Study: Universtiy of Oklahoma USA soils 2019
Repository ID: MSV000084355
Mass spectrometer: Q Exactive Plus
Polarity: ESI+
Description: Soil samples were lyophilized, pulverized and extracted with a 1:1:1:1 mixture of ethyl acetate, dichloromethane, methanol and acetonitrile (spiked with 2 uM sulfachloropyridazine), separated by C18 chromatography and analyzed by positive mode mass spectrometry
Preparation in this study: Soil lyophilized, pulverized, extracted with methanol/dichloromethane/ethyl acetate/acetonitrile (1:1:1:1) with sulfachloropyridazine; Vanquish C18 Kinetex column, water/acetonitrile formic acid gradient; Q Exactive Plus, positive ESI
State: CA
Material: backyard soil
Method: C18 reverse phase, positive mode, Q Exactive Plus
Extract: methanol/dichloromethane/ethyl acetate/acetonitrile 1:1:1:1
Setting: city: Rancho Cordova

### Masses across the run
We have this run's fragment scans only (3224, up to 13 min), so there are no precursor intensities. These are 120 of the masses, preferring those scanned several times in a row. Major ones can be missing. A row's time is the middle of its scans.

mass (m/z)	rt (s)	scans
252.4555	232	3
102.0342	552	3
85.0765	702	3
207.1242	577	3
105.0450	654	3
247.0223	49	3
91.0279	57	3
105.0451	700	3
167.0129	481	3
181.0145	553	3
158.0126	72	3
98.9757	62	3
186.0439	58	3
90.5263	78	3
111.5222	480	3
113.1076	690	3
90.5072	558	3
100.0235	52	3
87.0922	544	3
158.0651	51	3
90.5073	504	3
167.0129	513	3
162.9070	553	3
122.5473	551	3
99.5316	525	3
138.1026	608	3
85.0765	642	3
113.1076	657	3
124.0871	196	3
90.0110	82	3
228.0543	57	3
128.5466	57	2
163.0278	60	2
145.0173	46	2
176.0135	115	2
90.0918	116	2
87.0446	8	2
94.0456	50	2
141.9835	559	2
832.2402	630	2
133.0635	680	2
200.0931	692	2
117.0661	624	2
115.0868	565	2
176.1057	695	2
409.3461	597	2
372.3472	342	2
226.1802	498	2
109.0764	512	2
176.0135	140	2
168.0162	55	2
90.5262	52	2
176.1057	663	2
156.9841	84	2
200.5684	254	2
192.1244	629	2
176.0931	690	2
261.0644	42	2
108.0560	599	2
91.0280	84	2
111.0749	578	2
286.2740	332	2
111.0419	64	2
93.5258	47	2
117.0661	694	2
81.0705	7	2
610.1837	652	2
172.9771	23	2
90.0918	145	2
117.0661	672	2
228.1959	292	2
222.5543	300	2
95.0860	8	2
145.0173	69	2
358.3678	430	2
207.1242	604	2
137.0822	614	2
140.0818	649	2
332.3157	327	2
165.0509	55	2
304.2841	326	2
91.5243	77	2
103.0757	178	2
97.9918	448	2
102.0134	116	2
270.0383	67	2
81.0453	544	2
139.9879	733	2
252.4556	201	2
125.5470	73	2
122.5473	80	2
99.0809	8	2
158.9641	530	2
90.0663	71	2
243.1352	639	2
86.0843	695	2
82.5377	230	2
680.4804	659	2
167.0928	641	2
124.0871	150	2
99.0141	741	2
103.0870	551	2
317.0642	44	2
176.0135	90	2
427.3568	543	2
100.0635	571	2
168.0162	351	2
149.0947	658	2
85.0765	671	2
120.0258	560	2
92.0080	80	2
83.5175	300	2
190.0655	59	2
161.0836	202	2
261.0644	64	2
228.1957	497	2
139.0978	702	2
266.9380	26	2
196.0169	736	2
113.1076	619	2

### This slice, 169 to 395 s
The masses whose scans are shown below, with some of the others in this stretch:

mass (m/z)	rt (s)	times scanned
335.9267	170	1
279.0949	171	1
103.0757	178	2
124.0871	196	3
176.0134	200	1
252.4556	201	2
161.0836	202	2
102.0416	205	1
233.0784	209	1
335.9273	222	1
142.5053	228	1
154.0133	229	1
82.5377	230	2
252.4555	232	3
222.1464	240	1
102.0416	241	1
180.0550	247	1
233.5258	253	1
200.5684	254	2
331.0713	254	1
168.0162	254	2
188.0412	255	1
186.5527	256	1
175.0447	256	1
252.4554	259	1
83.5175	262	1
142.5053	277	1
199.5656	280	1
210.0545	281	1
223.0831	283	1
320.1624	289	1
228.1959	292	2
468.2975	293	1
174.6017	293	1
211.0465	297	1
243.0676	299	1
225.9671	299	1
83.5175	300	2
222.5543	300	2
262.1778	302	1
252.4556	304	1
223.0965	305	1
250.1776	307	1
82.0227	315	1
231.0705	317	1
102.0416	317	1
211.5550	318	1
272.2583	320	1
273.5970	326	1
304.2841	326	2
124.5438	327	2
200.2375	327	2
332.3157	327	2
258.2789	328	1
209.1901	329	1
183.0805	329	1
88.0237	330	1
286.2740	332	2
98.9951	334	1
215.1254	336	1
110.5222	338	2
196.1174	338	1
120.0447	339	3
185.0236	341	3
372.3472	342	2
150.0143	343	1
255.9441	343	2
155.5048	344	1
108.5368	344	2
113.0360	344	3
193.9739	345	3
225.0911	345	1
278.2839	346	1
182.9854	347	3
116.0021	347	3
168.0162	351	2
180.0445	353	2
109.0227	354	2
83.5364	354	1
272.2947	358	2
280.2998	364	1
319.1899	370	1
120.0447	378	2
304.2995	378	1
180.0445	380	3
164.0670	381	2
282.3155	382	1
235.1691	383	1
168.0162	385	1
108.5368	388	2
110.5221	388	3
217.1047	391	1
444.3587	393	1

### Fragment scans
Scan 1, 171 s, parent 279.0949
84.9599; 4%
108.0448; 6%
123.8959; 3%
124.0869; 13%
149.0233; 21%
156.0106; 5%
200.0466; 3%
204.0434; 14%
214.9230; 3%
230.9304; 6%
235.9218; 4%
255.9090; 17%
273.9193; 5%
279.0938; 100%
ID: Low-mass fragments fit 124.0869 C6H10N3+, 108.0448 C6H6NO+.

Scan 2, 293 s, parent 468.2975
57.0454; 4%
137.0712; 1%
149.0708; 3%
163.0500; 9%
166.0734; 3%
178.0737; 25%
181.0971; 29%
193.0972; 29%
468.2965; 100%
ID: Low-mass fragments fit 57.0454 C2H5N2+. Ranked ion formulas (unconfirmed): C26H38N5O3+, score 0.12.

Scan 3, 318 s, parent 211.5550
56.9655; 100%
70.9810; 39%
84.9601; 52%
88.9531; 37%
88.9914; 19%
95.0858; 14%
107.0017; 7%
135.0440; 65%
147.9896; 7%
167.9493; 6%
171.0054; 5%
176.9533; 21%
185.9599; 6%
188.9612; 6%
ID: Reads as inorganic or metal-containing ion.

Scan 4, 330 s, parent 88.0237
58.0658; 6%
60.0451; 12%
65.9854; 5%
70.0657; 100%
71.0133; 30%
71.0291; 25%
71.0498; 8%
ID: No confident match or formula.

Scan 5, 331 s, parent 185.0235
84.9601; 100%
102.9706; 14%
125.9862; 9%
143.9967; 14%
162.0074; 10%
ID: Probably not a sample metabolite as such: calcium adduct ion, CaC5H9N2O3+.

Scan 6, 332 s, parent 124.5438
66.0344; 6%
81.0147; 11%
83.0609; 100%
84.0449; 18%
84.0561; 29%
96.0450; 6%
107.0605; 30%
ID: Unassigned.

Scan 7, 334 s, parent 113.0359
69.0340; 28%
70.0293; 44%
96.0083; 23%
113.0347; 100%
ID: Tentatively Uracil, O=c1cc[nH]c(=O)[nH]1 (C4H4N2O2, [M+H]+).
Peak assignments:
  70.0293 C3H4NO+ loss of HNCO
  96.0083 C4H2NO2+ loss of NH3
  113.0347 C4H5N2O2+ precursor
Candidates for C4H4N2O2 [M+H]+, with the chance of each:
  Uracil, O=c1cc[nH]c(=O)[nH]1: 0.52
  other: 0.48

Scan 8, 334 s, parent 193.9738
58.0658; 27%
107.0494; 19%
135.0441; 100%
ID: No confident match or formula.

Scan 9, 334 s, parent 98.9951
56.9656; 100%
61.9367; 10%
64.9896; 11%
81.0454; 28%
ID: Reads as inorganic or metal-containing ion.

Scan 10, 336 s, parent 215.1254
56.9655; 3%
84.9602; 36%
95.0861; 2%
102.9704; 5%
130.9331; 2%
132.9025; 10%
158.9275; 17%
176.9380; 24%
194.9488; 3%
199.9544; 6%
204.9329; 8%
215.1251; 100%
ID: Reads as inorganic or metal-containing ion.

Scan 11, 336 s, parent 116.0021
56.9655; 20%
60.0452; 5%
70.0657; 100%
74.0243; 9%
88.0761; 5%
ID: No annotation.

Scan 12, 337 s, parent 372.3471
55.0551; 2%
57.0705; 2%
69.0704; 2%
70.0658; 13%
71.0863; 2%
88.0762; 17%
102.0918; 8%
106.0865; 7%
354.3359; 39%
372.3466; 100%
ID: The ion is C22H46NO3+.
Peak assignments:
  55.0551 C4H7+
  57.0705 C4H9+
  69.0704 C5H9+
  70.0658 C4H8N+
  71.0863 C5H11+
  88.0762 C4H10NO+
  102.0918 C5H12NO+
  106.0865 C4H12NO2+
  372.3466 C22H46NO3+ precursor

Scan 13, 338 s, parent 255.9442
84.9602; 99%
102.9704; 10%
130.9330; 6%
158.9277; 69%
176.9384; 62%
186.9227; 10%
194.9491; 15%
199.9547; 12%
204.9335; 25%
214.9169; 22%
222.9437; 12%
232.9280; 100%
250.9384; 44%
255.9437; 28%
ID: Reads as inorganic or metal-containing ion.

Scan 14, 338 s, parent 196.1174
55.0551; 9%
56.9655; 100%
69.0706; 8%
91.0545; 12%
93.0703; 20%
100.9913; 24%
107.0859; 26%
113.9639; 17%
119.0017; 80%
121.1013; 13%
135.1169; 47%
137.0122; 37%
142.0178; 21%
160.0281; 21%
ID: Best ion formula, uncertain: C7H18NO5+. The call may need more than this one scan. Some main peaks are unassigned, so the spectrum may be mixed.

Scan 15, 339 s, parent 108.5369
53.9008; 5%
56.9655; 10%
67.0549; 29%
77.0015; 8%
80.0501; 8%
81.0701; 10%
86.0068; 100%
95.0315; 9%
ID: No annotation.

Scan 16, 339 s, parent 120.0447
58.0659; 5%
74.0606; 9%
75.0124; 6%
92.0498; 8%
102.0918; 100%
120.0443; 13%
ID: Low-mass fragments fit 92.0498 C6H6N+, 58.0659 C3H8N+.

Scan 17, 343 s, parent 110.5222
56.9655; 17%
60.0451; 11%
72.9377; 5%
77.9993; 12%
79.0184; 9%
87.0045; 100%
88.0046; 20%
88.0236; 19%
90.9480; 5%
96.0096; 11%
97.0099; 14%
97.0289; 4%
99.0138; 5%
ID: Not annotated.

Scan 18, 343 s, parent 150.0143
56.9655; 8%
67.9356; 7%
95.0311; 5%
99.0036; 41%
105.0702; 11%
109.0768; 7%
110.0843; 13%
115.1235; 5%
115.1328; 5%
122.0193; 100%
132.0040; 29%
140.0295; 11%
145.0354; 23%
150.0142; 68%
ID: Mass differences fit H2O to 132.0040, CO to 122.0193.

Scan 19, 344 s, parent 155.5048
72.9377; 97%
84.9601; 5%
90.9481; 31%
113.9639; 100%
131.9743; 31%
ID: Reads as inorganic or metal-containing ion.

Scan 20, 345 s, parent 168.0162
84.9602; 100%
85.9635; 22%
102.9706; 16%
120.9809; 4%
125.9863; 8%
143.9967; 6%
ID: Reads as inorganic or metal-containing ion.

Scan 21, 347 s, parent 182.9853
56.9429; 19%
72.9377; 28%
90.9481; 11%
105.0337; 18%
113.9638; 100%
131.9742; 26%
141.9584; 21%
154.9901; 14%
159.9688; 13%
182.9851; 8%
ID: Reads as inorganic or metal-containing ion.

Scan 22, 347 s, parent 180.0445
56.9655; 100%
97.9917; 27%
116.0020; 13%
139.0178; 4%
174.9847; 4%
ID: Probably not a sample metabolite as such: calcium adduct ion, CaC6H10N3O+.

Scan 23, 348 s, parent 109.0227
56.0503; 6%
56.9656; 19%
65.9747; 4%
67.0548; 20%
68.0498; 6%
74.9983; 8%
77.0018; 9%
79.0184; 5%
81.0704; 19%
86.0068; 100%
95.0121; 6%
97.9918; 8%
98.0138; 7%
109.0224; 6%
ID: Not annotated.

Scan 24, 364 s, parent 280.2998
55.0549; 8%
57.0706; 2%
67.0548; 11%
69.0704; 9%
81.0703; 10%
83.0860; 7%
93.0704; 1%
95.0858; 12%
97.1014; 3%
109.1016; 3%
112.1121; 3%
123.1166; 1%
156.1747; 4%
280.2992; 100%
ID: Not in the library, but it fragments like 2-methyl-6-tridecylpiperidine (CCCCCCCCCCCCCC1CCCC(C)N1) offset by -2.0157 = -H2. Likely C19H37N, observed as [M+H]+. Likely change: two fewer hydrogens (one more ring or double bond). The scaffold is a hypothesis.
Peak assignments:
  55.0549 C4H7+
  57.0706 C4H9+
  67.0548 C5H7+
  69.0704 C5H9+
  81.0703 C6H9+ loss of C13H29N
  83.0860 C6H11+ loss of C13H27N
  95.0858 C7H11+ loss of C12H27N
  97.1014 C7H13+ loss of C12H25N
  109.1016 C8H13+ loss of C11H25N
  280.2992 C19H38N+ precursor

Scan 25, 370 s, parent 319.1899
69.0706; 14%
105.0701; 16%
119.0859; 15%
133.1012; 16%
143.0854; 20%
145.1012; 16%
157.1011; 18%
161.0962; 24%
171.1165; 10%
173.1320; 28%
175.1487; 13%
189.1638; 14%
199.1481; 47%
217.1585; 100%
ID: The ion is C19H27O4+.
Peak assignments:
  69.0706 C5H9+
  105.0701 C8H9+
  119.0859 C9H11+
  133.1012 C10H13+ loss of C9H14O4
  143.0854 C11H11+ loss of C8H16O4
  145.1012 C11H13+ loss of C8H14O4
  157.1011 C12H13+ loss of C7H14O4
  161.0962 C11H13O+ loss of C8H14O3
  171.1165 C13H15+ loss of C6H12O4
  173.1320 C13H17+ loss of C6H10O4
  175.1487 C13H19+ loss of C6H8O4
  189.1638 C14H21+ loss of C5H6O4
  199.1481 C15H19+ loss of C4H8O4
  217.1585 C15H21O+ loss of C4H6O3

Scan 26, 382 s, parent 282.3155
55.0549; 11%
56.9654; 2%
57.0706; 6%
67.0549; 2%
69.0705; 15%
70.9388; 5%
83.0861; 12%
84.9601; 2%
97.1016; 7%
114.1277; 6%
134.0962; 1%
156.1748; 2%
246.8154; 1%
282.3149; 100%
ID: The ion is C19H40N+.
Peak assignments:
  55.0549 C4H7+
  57.0706 C4H9+
  67.0549 C5H7+
  69.0705 C5H9+
  83.0861 C6H11+ loss of C13H29N
  97.1016 C7H13+ loss of C12H27N
  114.1277 C7H16N+ loss of C12H24
  156.1748 C10H22N+ loss of C9H18
  282.3149 C19H40N+ precursor

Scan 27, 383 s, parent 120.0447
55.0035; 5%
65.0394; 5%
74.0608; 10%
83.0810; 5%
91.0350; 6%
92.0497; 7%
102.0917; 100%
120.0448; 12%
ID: Best ion formula, uncertain: C7H6NO+. The call may need more than this one scan.

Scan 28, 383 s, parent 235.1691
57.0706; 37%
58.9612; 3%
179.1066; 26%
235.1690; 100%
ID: Tentatively 3,5-Ditert-butyl-4-hydroxybenzaldehyde, CC(C)(C)c1cc(C=O)cc(C(C)(C)C)c1O or a related isomer (C15H22O2, [M+H]+).
Peak assignments:
  57.0706 C4H9+ loss of C11H14O2
  179.1066 C11H15O2+ loss of C4H8
  235.1690 C15H23O2+ precursor
Candidates for C15H22O2 [M+H]+, with the chance of each:
  3,5-Ditert-butyl-4-hydroxybenzaldehyde, CC(C)(C)c1cc(C=O)cc(C(C)(C)C)c1O: 0.45
  3,5-Di-tert-butylsalicylaldehyde, CC(C)(C)c1cc(C=O)c(O)c(C(C)(C)C)c1: 0.06
  other: 0.49

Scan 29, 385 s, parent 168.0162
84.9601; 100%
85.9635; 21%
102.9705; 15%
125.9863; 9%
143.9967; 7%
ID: Reads as inorganic or metal-containing ion.

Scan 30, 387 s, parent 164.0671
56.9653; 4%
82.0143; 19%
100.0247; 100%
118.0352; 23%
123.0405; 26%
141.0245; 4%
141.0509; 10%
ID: Probably not a sample metabolite as such: magnesium adduct ion, MgC6H10N3O+.

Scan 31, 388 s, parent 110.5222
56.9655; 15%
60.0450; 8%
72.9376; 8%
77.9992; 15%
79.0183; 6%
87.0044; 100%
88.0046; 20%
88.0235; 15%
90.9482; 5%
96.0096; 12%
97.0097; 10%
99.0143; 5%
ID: No annotation.

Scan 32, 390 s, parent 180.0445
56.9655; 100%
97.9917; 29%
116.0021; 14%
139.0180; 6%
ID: Probably not a sample metabolite as such: calcium adduct ion, CaC6H10N3O+.

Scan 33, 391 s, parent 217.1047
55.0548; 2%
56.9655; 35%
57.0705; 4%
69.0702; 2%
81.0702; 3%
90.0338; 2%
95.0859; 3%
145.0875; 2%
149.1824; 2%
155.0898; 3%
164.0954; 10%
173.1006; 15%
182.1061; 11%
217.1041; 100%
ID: Best ion formula, uncertain: C8H18NaO5+. The call may need more than this one scan.

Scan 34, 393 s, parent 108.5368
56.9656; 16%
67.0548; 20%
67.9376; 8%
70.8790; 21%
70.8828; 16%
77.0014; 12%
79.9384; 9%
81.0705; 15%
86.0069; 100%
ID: Unknown.

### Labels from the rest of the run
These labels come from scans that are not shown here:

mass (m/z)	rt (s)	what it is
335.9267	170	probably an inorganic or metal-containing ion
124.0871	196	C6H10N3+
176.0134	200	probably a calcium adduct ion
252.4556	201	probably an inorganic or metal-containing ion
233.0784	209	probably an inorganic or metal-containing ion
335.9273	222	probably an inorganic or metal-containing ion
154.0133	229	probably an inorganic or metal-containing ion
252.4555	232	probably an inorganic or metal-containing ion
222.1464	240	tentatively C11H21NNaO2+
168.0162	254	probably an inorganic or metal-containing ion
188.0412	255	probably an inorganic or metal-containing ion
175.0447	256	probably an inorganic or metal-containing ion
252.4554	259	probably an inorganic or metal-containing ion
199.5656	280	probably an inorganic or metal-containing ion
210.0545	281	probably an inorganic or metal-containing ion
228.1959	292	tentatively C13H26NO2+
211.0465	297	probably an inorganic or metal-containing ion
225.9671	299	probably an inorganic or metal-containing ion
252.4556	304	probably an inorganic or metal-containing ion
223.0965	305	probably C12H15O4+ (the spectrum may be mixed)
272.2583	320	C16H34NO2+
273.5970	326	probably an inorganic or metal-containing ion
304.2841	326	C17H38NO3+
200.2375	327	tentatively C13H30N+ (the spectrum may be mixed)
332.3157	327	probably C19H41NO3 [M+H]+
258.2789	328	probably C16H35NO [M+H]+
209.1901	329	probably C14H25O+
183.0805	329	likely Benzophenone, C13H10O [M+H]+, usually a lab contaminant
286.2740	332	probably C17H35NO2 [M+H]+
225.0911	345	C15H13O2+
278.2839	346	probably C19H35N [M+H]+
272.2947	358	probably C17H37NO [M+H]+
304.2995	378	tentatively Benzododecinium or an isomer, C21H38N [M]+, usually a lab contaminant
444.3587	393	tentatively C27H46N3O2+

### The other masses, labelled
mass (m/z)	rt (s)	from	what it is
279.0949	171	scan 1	unlabelled
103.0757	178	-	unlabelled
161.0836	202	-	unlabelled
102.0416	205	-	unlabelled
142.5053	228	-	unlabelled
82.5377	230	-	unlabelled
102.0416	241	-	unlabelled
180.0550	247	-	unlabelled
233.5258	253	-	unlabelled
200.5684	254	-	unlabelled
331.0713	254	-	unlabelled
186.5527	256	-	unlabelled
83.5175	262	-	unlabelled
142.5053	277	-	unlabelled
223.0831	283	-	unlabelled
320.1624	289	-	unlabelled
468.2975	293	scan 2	unlabelled
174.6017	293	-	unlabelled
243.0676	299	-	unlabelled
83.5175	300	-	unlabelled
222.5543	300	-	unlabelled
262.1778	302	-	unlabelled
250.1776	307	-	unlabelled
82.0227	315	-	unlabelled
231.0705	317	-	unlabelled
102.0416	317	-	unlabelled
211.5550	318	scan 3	probably an inorganic or metal-containing ion
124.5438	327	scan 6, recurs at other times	unlabelled (perhaps background, or a peak's tail)
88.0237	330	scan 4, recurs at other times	unlabelled (perhaps background, or a peak's tail)
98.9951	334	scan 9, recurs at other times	probably an inorganic or metal-containing ion (perhaps background, or a peak's tail)
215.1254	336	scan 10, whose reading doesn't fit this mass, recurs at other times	unlabelled (perhaps background, or a peak's tail)
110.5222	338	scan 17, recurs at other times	unlabelled (perhaps background, or a peak's tail)
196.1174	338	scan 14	tentatively C7H18NO5+ (the spectrum may be mixed)
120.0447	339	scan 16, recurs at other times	unlabelled (perhaps background, or a peak's tail)
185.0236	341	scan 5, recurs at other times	probably a calcium adduct ion (perhaps background, or a peak's tail)
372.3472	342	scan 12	C22H46NO3+
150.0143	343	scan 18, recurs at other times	unlabelled (perhaps background, or a peak's tail)
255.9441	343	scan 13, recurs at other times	probably an inorganic or metal-containing ion (perhaps background, or a peak's tail)
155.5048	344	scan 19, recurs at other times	probably an inorganic or metal-containing ion (perhaps background, or a peak's tail)
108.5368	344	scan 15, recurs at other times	unlabelled (perhaps background, or a peak's tail)
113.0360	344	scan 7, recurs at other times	tentatively Uracil, C4H4N2O2 [M+H]+ (perhaps background, or a peak's tail)
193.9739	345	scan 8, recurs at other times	unlabelled (perhaps background, or a peak's tail)
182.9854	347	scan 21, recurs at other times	probably an inorganic or metal-containing ion (perhaps background, or a peak's tail)
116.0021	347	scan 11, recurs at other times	unlabelled (perhaps background, or a peak's tail)
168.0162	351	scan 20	probably an inorganic or metal-containing ion
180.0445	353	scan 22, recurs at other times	probably a calcium adduct ion (perhaps background, or a peak's tail)
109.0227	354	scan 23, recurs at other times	unlabelled (perhaps background, or a peak's tail)
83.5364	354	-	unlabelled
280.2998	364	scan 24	probably C19H37N [M+H]+
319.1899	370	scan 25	C19H27O4+
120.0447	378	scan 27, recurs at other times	tentatively C7H6NO+ (perhaps background, or a peak's tail)
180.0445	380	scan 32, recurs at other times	probably a calcium adduct ion (perhaps background, or a peak's tail)
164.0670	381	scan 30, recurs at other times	probably a magnesium adduct ion (perhaps background, or a peak's tail)
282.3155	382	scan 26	C19H40N+
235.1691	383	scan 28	tentatively 3,5-Ditert-butyl-4-hydroxybenzaldehyde or an isomer, C15H22O2 [M+H]+, usually a lab contaminant
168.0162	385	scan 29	probably an inorganic or metal-containing ion
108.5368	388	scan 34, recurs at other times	unlabelled (perhaps background, or a peak's tail)
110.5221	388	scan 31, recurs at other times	unlabelled (perhaps background, or a peak's tail)
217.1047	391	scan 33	tentatively C8H18NaO5+